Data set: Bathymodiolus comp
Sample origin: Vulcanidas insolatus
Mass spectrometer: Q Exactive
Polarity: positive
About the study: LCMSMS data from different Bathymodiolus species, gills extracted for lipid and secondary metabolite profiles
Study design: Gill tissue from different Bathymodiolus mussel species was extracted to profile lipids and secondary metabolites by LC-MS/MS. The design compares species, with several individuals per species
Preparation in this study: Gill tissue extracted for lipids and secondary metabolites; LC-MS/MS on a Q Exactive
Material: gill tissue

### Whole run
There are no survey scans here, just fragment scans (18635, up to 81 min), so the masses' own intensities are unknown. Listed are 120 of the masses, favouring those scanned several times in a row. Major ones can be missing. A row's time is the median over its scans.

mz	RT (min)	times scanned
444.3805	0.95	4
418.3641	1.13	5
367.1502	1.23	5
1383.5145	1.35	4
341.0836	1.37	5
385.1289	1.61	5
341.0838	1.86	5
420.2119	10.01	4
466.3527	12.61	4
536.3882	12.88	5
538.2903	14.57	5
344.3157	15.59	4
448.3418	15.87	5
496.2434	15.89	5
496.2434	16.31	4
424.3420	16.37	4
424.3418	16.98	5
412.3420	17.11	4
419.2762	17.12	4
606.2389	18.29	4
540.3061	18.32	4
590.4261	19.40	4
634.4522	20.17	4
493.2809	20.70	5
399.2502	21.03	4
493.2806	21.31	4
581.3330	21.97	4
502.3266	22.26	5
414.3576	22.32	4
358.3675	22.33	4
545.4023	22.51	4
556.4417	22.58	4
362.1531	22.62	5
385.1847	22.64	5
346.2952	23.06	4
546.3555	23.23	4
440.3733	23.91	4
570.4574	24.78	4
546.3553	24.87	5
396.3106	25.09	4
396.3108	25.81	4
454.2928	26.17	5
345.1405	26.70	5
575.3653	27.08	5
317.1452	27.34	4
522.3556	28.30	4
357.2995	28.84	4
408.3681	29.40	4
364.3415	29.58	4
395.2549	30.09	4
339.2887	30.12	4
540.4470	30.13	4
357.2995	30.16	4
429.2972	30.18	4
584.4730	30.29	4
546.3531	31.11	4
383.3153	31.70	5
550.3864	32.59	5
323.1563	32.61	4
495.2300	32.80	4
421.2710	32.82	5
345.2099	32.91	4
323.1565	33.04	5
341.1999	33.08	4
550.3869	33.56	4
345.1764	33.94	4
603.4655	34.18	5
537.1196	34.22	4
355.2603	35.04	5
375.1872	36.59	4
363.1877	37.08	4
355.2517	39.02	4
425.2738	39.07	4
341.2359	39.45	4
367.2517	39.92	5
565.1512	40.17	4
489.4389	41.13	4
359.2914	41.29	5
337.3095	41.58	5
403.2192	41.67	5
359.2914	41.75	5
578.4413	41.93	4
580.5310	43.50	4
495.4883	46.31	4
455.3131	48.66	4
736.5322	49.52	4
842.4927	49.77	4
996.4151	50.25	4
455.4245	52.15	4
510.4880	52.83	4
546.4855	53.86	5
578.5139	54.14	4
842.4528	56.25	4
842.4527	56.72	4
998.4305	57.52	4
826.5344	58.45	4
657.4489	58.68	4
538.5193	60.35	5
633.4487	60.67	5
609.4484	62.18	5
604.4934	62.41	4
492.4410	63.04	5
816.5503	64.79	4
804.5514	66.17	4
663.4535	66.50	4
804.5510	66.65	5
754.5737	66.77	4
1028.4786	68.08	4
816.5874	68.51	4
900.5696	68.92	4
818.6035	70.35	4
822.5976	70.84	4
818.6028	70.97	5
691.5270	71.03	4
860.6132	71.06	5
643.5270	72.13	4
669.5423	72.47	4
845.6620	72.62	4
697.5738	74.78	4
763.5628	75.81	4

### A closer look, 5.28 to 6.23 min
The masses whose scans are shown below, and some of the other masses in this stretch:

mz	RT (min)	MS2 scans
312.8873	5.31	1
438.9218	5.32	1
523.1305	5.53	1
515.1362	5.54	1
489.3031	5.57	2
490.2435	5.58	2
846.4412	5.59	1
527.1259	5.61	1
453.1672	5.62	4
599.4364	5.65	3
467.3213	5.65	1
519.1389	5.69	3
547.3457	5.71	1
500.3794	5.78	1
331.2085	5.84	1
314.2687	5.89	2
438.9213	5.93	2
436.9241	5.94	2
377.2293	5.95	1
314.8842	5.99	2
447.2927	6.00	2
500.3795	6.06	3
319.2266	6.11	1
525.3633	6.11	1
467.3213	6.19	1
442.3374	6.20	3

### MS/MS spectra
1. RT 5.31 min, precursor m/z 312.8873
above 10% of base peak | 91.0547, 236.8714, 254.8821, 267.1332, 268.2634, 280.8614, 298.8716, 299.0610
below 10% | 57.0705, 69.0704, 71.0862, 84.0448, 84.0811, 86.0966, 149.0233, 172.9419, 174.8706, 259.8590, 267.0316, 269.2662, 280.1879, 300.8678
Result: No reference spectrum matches. Formula: undetermined. Losses from the precursor: CH4O to 280.8614. Small ions: 91.0547 C7H7+, 84.0811 C5H10N+, 57.0705 C4H9+.

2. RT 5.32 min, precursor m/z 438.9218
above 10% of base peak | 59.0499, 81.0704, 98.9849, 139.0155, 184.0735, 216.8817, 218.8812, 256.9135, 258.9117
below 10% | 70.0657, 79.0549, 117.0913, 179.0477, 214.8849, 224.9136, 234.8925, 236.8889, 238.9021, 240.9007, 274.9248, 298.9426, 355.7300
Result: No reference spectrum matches. Formula: undetermined. Small ions: 117.0913 C6H13O2+, 81.0704 C6H9+, 79.0549 C6H7+, 70.0657 C4H8N+.

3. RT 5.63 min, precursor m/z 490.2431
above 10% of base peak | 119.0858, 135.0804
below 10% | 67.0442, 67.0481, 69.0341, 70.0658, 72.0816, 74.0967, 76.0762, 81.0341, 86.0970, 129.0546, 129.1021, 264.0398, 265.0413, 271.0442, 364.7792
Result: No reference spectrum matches. Formula: undetermined. Small ions: 135.0804 C9H11O+, 119.0858 C9H11+.

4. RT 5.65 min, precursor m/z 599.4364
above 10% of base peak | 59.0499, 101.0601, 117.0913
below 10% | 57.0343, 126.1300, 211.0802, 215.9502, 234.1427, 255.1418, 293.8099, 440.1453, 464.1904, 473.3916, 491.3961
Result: [M+H]+ of C30H62O11; a weak lead is CC(O)COC(C)COC(C)COC(C)COC(C)COCC(C)OCC(C)OCC(C)OCC(C)OCC(C)O or something close to it. Class: Organooxygen compounds.
Annotated peaks:
117.0913 C6H13O2+
101.0601 C5H9O2+
59.0499 C3H7O+
57.0343 C3H5O+

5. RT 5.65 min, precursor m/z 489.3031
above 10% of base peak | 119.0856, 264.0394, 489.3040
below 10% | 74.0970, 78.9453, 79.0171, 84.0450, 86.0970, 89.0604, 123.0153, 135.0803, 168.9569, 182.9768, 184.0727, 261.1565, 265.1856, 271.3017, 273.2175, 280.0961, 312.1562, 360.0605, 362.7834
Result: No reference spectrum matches. Formula: undetermined. Small ions: 119.0856 C9H11+, 86.0970 C5H12N+, 74.0970 C4H12N+.

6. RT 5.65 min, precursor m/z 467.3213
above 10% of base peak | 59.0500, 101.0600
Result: Ion formula probably C23H47O9+.
Annotated peaks:
101.0600 C5H9O2+
59.0500 C3H7O+

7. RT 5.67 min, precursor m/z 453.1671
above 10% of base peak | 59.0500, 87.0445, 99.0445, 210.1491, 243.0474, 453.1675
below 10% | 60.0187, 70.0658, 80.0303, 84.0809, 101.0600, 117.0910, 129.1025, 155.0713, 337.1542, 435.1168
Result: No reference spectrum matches. Formula: undetermined. Small ions: 155.0713 C8H11O3+, 129.1025 C6H13N2O+, 117.0910 C6H13O2+, 101.0600 C5H9O2+, 99.0445 C5H7O2+, 87.0445 C4H7O2+, 84.0809 C5H10N+, 70.0658 C4H8N+.

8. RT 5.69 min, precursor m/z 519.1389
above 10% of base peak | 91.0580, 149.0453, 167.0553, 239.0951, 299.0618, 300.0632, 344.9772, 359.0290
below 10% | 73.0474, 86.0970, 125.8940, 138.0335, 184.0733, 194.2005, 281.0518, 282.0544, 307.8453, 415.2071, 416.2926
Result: Reads as siloxane background ion.

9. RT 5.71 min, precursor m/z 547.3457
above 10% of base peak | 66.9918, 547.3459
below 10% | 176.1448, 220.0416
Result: Ion formula C26H52NaO10+; adduct and structure open. This ion alone may not settle the call.

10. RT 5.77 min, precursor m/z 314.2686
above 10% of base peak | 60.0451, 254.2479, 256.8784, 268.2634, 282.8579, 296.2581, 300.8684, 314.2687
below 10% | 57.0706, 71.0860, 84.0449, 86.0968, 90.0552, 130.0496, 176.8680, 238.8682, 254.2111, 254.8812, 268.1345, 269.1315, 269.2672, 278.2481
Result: Likely formula C18H35NO3 ([M+H]+, ion C18H36NO3+).

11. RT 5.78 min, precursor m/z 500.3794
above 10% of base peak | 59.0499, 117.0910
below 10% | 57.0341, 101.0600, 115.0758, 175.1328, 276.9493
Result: Likely PPG (8), CC(O)COC(C)COC(C)COC(C)COC(C)COC(C)COC(C)COC(C)CO (C24H50O9, [M+NH4]+). Class: Organooxygen compounds.
Annotated peaks:
175.1328 C9H19O3+
117.0910 C6H13O2+
59.0499 C3H7O+
57.0341 C3H5O+
Structure candidates for C24H50O9 [M+NH4]+, most likely first:
PPG (8), CC(O)COC(C)COC(C)COC(C)COC(C)COC(C)COC(C)COC(C)CO, p=0.72
CC(O)COC(C)COC(C)COC(C)COCC(C)OCC(C)OCC(C)OCC(C)O, p=0.06
not listed, p=0.22

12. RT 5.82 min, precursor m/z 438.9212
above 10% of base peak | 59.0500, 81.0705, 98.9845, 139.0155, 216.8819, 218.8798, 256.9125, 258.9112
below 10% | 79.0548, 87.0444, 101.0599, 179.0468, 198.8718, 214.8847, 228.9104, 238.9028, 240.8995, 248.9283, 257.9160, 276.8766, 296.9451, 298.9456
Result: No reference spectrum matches. Formula: undetermined. Small ions: 101.0599 C5H9O2+, 87.0444 C4H7O2+, 81.0705 C6H9+, 79.0548 C6H7+.

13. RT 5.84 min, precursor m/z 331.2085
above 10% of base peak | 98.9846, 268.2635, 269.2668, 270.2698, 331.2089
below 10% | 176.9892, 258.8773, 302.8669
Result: Ion formula C15H32NaO6+; adduct and structure open. This ion alone may not settle the call. Some main peaks are unassigned, so the spectrum may be mixed.

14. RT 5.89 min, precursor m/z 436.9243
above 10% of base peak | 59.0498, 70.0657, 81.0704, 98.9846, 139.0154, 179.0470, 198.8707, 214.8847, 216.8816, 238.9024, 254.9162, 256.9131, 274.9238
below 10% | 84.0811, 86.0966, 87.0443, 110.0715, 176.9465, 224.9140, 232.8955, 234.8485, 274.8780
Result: Reads as inorganic or metal-containing ion.

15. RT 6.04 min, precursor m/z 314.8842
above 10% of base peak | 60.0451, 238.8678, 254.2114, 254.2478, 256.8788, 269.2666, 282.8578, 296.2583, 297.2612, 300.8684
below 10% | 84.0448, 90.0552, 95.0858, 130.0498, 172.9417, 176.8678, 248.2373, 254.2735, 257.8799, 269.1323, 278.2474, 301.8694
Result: Reads as inorganic or metal-containing ion.

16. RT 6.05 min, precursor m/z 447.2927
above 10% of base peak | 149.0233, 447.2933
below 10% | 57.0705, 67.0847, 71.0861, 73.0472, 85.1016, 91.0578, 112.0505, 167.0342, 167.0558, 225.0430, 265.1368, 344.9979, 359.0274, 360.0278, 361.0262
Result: Ion formula C21H44NaO8+; adduct and structure open. This ion alone may not settle the call.

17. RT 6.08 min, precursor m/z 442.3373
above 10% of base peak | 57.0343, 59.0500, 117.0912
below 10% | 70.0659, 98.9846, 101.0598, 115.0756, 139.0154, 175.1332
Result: Likely PPG (7), CC(O)COC(C)COC(C)COC(C)COC(C)COC(C)COC(C)CO (C21H44O8, [M+NH4]+). Class: Organooxygen compounds.
Annotated peaks:
175.1332 C9H19O3+
117.0912 C6H13O2+
59.0500 C3H7O+
57.0343 C3H5O+
Structure candidates for C21H44O8 [M+NH4]+, most likely first:
PPG (7), CC(O)COC(C)COC(C)COC(C)COC(C)COC(C)COC(C)CO, p=0.84
CC(O)COCC(C)OCC(C)OCC(C)OCC(C)OCC(C)OCC(C)O, p=0.03
not listed, p=0.13

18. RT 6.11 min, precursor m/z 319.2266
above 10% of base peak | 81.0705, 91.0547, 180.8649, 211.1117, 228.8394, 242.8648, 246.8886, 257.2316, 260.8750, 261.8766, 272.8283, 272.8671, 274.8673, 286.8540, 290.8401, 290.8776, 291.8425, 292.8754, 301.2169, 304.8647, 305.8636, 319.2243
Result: Likely formula C20H30O3 ([M+H]+, ion C20H31O3+). Some main peaks are unassigned, so the spectrum may be mixed.

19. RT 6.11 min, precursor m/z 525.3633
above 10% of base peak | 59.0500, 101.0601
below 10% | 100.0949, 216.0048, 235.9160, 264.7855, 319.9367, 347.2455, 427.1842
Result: Ion formula probably C26H53O10+.
Annotated peaks:
101.0601 C5H9O2+
59.0500 C3H7O+
Structure candidates for C26H52O10 [M+H]+, most likely first:
CC(=O)OCCCOCCCOCCCOCCCOCCCOCCCOCCCOCCCO, p=0.20
CCCCCCCOCCOCCOCCOCCOCCOCCOCCOCCC(=O)OCC, p=0.05
not listed, p=0.75

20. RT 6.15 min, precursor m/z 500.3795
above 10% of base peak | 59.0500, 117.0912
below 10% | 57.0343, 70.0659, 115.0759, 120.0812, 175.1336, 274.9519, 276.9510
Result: Likely PPG (8), CC(O)COC(C)COC(C)COC(C)COC(C)COC(C)COC(C)COC(C)CO (C24H50O9, [M+NH4]+). Class: Organooxygen compounds.
Annotated peaks:
175.1336 C9H19O3+
117.0912 C6H13O2+
59.0500 C3H7O+
57.0343 C3H5O+
Structure candidates for C24H50O9 [M+NH4]+, most likely first:
PPG (8), CC(O)COC(C)COC(C)COC(C)COC(C)COC(C)COC(C)COC(C)CO, p=0.71
CC(O)COC(C)COC(C)COC(C)COCC(C)OCC(C)OCC(C)OCC(C)O, p=0.06
not listed, p=0.23

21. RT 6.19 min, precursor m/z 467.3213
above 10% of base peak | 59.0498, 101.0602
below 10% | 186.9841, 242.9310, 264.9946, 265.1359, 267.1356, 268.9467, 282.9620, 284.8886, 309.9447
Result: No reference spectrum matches. Formula candidates: C23H47O9+ 0.57. The first would be C23H46O9 as [M+H]+. Under C23H47O9+: assigned ions: 101.0602 C5H9O2+, 59.0498 C3H7O+.

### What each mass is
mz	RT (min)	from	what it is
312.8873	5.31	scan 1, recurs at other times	not assigned (perhaps background, or a peak's tail)
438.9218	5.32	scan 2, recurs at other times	not assigned (perhaps background, or a peak's tail)
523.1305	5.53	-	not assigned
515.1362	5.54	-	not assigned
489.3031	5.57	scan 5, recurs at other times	not assigned (perhaps background, or a peak's tail)
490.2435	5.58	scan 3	not assigned
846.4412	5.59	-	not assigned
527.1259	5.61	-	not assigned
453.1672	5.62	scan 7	not assigned
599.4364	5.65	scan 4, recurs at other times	tentatively CC(O)COC(C)COC(C)COC(C)COC(C)COCC(C)OCC(C)OCC(C)OCC(C)OCC(C)O or an isomer, C30H62O11 [M+H]+, usually a lab contaminant (perhaps background, or a peak's tail)
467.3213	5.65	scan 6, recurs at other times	tentatively C23H47O9+ (perhaps background, or a peak's tail)
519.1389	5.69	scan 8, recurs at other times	probably a siloxane background ion (perhaps background, or a peak's tail)
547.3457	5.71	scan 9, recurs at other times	probably C26H52NaO10+ (perhaps background, or a peak's tail)
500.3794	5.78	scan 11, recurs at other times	likely PPG (8), C24H50O9 [M+NH4]+, usually a lab contaminant (perhaps background, or a peak's tail)
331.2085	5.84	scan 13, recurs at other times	probably C15H32NaO6+ (the spectrum may be mixed) (perhaps background, or a peak's tail)
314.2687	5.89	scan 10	probably C18H35NO3 [M+H]+
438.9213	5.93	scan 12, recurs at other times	not assigned (perhaps background, or a peak's tail)
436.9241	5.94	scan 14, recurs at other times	probably an inorganic or metal-containing ion (perhaps background, or a peak's tail)
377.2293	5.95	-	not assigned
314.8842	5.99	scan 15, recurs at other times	probably an inorganic or metal-containing ion (perhaps background, or a peak's tail)
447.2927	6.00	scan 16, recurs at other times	probably C21H44NaO8+ (perhaps background, or a peak's tail)
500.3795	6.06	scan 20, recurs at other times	likely PPG (8), C24H50O9 [M+NH4]+, usually a lab contaminant (perhaps background, or a peak's tail)
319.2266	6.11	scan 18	probably C20H30O3 [M+H]+ (the spectrum may be mixed)
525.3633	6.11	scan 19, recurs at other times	tentatively C26H53O10+ (perhaps background, or a peak's tail)
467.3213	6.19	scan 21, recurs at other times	not assigned (perhaps background, or a peak's tail)
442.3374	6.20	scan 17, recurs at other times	likely PPG (7), C21H44O8 [M+NH4]+, usually a lab contaminant (perhaps background, or a peak's tail)